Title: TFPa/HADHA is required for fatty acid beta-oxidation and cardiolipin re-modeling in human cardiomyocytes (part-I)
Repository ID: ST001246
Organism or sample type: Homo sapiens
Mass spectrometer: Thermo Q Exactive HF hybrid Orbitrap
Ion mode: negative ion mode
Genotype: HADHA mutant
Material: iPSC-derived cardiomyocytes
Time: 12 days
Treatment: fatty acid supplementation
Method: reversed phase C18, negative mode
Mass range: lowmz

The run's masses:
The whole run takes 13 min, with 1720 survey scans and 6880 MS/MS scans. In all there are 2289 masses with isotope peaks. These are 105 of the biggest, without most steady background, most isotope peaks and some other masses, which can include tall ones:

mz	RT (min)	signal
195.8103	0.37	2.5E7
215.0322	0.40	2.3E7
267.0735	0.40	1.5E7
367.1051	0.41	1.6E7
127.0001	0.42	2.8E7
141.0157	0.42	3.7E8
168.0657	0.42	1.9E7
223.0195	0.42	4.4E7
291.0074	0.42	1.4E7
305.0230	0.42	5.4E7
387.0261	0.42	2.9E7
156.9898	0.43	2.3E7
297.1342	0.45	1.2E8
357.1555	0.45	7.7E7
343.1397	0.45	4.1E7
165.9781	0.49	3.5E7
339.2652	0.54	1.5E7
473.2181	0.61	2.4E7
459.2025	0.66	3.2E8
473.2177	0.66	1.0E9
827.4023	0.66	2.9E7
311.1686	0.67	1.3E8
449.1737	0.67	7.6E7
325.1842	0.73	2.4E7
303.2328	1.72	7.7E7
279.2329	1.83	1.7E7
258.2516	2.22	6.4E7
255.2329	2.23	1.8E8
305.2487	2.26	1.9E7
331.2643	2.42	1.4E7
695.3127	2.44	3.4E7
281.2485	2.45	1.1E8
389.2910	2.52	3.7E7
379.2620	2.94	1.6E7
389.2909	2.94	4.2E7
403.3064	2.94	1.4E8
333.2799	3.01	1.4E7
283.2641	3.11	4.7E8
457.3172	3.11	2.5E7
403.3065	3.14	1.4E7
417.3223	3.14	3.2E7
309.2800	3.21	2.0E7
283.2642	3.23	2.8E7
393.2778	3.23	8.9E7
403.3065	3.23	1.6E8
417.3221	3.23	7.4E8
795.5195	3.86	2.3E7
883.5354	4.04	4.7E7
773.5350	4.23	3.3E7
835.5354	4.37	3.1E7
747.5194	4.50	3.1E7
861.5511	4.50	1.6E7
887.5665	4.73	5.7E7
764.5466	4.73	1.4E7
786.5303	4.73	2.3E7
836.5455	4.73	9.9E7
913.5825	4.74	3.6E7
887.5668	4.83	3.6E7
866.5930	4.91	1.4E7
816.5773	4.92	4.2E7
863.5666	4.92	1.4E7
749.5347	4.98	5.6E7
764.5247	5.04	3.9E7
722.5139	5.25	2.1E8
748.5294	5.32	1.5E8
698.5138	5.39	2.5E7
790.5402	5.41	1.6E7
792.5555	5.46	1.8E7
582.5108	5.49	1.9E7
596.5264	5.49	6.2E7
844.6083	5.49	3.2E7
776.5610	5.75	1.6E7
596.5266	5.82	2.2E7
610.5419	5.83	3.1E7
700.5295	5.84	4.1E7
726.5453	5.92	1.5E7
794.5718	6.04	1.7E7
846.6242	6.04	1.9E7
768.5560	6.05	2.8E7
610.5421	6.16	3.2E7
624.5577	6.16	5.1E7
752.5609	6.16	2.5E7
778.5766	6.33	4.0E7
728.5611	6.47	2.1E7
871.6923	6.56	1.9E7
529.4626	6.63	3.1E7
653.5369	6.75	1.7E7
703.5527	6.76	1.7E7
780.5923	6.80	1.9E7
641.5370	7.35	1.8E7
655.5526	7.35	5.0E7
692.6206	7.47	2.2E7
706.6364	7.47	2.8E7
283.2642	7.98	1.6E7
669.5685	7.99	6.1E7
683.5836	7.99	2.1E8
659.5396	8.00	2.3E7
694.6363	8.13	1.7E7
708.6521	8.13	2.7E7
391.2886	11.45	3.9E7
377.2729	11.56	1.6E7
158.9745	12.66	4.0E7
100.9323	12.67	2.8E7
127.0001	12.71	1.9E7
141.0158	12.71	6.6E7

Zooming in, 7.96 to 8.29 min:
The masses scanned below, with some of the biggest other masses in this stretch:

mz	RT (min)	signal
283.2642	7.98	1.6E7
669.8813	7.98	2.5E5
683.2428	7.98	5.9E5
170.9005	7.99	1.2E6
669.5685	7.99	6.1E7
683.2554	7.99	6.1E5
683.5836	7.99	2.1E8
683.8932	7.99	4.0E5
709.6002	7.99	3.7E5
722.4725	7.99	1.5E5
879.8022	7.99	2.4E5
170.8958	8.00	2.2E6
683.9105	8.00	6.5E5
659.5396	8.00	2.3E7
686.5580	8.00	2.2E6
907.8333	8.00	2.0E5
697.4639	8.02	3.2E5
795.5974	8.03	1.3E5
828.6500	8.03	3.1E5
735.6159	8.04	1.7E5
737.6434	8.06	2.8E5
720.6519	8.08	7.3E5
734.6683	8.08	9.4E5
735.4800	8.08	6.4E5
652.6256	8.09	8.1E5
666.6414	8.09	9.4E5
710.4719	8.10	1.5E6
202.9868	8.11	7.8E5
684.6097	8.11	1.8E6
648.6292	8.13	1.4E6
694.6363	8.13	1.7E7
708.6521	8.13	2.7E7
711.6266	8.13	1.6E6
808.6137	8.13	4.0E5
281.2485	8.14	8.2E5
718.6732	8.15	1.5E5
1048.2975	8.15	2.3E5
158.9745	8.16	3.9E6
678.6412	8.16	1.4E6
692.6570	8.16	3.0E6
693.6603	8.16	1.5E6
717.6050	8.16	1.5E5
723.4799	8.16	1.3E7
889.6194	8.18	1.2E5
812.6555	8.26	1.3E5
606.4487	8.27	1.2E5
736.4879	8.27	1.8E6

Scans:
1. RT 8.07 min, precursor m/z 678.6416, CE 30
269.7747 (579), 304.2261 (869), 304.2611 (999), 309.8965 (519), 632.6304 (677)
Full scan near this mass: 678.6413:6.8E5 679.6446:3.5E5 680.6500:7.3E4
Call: Tentative composition C43H84NO4-.

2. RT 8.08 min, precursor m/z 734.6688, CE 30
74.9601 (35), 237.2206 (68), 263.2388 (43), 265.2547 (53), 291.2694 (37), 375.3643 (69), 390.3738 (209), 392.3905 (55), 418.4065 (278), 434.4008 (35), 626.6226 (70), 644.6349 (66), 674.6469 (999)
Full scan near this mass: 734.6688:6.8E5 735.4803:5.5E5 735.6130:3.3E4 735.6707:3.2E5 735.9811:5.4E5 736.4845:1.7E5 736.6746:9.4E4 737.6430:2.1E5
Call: C46H88NO5-; most likely C44H85NO3 as [M+CH3COO]-. No structure assigned. (p = 0.99). Likely class: Sphingolipids.
Fragment ions: 263.2388 C18H31O-; 390.3738 C26H48NO-; 392.3905 C26H50NO-; 418.4065 C28H52NO-; 626.6226 C43H80NO-; 644.6349 C43H82NO2- (loss of C3H6O3); 674.6469 C44H84NO3- (loss of C2H4O2)

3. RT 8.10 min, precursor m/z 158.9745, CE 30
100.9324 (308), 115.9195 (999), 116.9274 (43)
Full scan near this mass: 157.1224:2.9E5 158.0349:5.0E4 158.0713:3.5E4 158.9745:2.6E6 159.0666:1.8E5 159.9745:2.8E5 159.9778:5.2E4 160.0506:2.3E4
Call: Likely inorganic or metal-containing ion. (p = 0.80)

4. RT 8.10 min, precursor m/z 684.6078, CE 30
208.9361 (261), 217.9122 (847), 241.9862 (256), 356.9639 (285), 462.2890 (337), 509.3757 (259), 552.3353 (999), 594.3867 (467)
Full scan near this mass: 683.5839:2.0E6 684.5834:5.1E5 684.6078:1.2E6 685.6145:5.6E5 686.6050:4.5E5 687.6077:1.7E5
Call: Ion formula C42H83ClNO3-; adduct and structure open. This ion alone may not settle the call. Some main peaks are unassigned, so the spectrum may be mixed.

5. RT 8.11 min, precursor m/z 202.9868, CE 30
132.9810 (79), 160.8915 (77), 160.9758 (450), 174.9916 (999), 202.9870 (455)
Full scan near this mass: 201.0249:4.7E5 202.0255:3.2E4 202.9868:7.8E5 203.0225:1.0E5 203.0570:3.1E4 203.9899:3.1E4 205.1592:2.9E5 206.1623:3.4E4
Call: Precursor loses CO to 174.9916, C2H2O to 160.9758. Formula candidates: C5H4N2O5P-, score 0.53. Assuming C5H4N2O5P-: fragment formulas: 174.9916 C4H4N2O4P-, 160.9758 C3H2N2O4P-, 132.9810 C2H2N2O3P-.

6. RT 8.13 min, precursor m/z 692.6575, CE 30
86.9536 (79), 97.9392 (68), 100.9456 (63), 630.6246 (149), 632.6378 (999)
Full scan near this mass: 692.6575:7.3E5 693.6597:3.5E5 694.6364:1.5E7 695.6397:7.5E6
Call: Tentative composition C44H86NO4-.

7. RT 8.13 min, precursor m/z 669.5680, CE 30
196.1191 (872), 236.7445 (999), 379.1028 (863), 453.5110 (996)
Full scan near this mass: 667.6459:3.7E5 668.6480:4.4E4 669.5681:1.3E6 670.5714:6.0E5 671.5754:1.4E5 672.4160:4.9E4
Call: Tentative composition C40H77O7-. Some main peaks are unassigned, so the spectrum may be mixed.

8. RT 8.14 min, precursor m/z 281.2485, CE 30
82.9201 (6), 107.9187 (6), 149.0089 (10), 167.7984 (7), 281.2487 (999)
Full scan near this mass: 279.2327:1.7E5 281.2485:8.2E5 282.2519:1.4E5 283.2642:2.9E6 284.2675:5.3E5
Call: Tentative composition C18H33O2-. May be an in-source fragment.

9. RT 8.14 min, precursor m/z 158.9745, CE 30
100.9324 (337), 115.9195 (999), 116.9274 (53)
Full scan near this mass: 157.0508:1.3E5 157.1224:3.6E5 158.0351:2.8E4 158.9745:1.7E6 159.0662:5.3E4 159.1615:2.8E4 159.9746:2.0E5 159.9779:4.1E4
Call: Likely inorganic or metal-containing ion. (p = 0.80)

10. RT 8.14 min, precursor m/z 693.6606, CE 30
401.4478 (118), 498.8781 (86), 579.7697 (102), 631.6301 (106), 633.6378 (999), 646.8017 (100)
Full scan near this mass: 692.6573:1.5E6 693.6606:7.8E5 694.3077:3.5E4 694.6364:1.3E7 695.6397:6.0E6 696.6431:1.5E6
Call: Tentative composition C44H86NO4-. The selected precursor is its M+1 isotope peak.

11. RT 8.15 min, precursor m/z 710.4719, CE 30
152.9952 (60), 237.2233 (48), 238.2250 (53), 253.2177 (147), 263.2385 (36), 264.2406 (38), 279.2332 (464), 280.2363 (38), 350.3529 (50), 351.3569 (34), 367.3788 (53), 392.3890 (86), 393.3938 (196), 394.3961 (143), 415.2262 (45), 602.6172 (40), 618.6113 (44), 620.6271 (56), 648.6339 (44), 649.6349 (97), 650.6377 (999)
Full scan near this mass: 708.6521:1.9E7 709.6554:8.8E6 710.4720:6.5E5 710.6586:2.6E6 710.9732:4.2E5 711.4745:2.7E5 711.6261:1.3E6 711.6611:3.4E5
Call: Likely multiply charged ion. This ion alone may not settle the call. (p = 0.90) The spectrum may be mixed.

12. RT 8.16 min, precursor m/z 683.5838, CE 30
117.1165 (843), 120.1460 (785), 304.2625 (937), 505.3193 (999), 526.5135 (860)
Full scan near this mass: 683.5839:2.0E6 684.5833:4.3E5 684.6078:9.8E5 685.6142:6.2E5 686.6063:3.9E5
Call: Appears at about the same time as scan 7, and together they fit one molecule, C39H76O5, as [M+HCOO]- there and [M+CH3COO]- here. That would make the ion C41H79O7-.

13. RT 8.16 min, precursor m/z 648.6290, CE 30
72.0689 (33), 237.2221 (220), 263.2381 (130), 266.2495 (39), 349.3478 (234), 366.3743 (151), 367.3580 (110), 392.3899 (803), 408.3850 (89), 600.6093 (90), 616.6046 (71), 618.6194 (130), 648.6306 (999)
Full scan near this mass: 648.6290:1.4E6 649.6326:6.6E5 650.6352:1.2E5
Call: [M-H]- of Cer 42:1;O2, C42H83NO3; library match, given at the level the spectrum supports. Only the total of carbons and double bonds is known. Class: ceramide.
Fragment ions: 237.2221 C16H29O-; 263.2381 C18H31O-; 266.2495 C17H32NO-; 349.3478 C24H45O-; 366.3743 C24H48NO-; 367.3580 C24H47O2-; 392.3899 C26H50NO-; 408.3850 C26H50NO2-; 618.6194 C41H80NO2- (loss of CH2O); 648.6306 C42H82NO3- precursor

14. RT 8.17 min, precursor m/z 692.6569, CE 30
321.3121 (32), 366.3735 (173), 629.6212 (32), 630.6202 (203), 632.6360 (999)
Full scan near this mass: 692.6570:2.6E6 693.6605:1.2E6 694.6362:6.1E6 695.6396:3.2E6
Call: Tentative composition C44H86NO4-. (p = 0.58).
Fragment ions: 366.3735 C24H48NO-; 630.6202 C42H80NO2- (loss of C2H6O2); 632.6360 C42H82NO2- (loss of C2H4O2)

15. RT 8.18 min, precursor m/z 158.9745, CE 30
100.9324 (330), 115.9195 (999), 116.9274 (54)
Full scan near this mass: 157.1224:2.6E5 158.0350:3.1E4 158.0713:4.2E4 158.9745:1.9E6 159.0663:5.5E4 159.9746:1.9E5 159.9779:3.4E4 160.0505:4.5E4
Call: Likely inorganic or metal-containing ion. (p = 0.80)

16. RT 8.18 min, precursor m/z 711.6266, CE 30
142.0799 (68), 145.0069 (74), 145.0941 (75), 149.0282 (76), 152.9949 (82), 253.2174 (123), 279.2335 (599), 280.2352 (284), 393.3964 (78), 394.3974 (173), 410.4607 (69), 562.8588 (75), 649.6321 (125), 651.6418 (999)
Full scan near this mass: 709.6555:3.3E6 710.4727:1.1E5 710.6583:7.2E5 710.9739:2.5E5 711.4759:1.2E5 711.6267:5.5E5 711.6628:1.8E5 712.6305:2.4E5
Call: Comes out with scan 13, and the two masses fit one molecule, C42H83NO3, as [M-H]- there and [M+NO3]- here. Without that clue: Formula candidates: C42H83N2O6-, score 0.62. If right, neutral C40H80N2O4, [M+CH3COO]-. Assuming C42H83N2O6-: assigned ions: 279.2335 C18H31O2-, 253.2174 C16H29O2-.

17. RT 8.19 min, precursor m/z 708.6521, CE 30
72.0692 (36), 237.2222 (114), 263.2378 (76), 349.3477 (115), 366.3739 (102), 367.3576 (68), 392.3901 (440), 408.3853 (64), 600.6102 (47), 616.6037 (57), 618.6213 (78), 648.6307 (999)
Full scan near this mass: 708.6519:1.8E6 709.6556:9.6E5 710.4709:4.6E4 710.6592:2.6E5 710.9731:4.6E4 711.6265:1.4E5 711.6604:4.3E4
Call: Comes out with scan 13, and together they fit one molecule, C42H83NO3, as [M-H]- there and [M+CH3COO]- here. C42H83NO3, seen as [M+CH3COO]-: Cer 42:1;O2. Only the total of carbons and double bonds is known.
Fragment ions: 237.2222 C16H29O-; 263.2378 C18H31O-; 349.3477 C24H45O-; 366.3739 C24H48NO-; 367.3576 C24H47O2-; 392.3901 C26H50NO-; 408.3853 C26H50NO2-; 600.6102 C41H78NO-; 616.6037 C41H78NO2- (loss of C3H8O3); 648.6307 C42H82NO3- (loss of C2H4O2)

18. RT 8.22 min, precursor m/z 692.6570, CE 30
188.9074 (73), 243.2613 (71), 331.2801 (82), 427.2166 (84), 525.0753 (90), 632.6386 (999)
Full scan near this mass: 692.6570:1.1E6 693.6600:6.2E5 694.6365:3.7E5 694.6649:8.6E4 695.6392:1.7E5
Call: Tentative composition C44H86NO4-. A better scan would help confirm this.

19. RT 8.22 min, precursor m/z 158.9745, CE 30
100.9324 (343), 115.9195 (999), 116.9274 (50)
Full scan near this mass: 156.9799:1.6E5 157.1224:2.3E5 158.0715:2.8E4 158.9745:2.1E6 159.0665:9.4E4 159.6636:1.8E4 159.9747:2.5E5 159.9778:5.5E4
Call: Likely inorganic or metal-containing ion. (p = 0.80)

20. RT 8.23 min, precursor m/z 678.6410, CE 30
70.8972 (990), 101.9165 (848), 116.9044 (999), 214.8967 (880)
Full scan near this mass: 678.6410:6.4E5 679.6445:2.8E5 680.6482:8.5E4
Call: Tentative composition C43H84NO4-. A better scan would help confirm this. Some main peaks are unassigned, so the spectrum may be mixed.

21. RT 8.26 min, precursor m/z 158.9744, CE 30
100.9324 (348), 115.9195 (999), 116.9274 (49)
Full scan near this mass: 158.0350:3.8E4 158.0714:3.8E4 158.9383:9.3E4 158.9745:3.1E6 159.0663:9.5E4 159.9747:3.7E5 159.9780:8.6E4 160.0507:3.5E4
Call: Likely inorganic or metal-containing ion. (p = 0.80)

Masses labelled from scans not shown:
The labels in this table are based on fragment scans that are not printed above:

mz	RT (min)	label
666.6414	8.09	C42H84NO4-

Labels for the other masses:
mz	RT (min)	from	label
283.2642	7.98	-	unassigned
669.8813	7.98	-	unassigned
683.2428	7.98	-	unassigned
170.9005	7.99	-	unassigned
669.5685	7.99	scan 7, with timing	probably [M+HCOO]- of the molecule that gives 683.5836 (tentatively C39H76O5)
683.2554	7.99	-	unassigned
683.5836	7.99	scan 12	tentatively C41H79O7-, which with 669.5685, 659.5396 and 686.5580 fits [M+CH3COO]- of C39H76O5
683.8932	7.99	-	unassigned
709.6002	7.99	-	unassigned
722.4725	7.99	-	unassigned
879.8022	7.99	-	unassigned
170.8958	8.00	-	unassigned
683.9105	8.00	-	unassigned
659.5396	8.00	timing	probably [M+Cl]- of the molecule that gives 683.5836 (tentatively C39H76O5)
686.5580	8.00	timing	probably [M+NO3]- of the molecule that gives 683.5836 (tentatively C39H76O5)
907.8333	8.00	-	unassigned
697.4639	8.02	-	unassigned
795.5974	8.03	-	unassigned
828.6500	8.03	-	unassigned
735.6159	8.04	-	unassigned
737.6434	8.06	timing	probably [M+NO3]- of the molecule that gives 734.6683 (C44H85NO3)
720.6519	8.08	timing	probably [M+HCOO]- of the molecule that gives 734.6683 (C44H85NO3)
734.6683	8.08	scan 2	probably C44H85NO3 [M+CH3COO]-
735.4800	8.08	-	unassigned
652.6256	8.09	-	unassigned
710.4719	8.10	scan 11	probably a multiply charged ion
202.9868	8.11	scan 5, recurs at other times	unassigned (perhaps background, or a peak's tail)
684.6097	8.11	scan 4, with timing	probably [M+Cl]- of the molecule that gives 708.6521 (putatively Cer 42:1;O2)
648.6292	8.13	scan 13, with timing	probably [M-H]- of the molecule that gives 708.6521 (putatively Cer 42:1;O2)
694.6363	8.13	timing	probably [M+HCOO]- of the molecule that gives 708.6521 (putatively Cer 42:1;O2)
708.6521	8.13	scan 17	putatively Cer 42:1;O2, C42H83NO3 [M+CH3COO]-
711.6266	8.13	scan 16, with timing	probably [M+NO3]- of the molecule that gives 708.6521 (putatively Cer 42:1;O2)
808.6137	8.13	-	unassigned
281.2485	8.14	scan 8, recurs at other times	tentatively C18H33O2- (perhaps background, or a peak's tail)
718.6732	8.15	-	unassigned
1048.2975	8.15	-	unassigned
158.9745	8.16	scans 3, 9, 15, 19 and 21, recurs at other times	probably an inorganic or metal-containing ion (perhaps background, or a peak's tail)
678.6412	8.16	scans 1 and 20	tentatively C43H84NO4-
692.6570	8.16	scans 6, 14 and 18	tentatively C44H86NO4-
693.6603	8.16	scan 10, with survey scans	probably an isotope peak of 692.6570
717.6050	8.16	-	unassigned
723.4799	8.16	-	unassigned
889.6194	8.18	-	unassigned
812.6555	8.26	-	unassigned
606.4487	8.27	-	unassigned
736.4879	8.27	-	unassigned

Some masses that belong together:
- At 7.99 min, 4 masses probably come from one molecule, C39H76O5: 683.5836 [M+CH3COO]-, 669.5685 [M+HCOO]-, 659.5396 [M+Cl]- and 686.5580 [M+NO3]-.
- At 8.08 min, 3 masses probably come from one molecule, C44H85NO3: 734.6683 [M+CH3COO]-, 720.6519 [M+HCOO]- and 737.6434 [M+NO3]-.
- At 8.13 min, 5 masses probably come from one molecule, putatively Cer 42:1;O2 (C42H83NO3): 708.6521 [M+CH3COO]-, 648.6292 [M-H]-, 694.6363 [M+HCOO]-, 684.6097 [M+Cl]- and 711.6266 [M+NO3]-.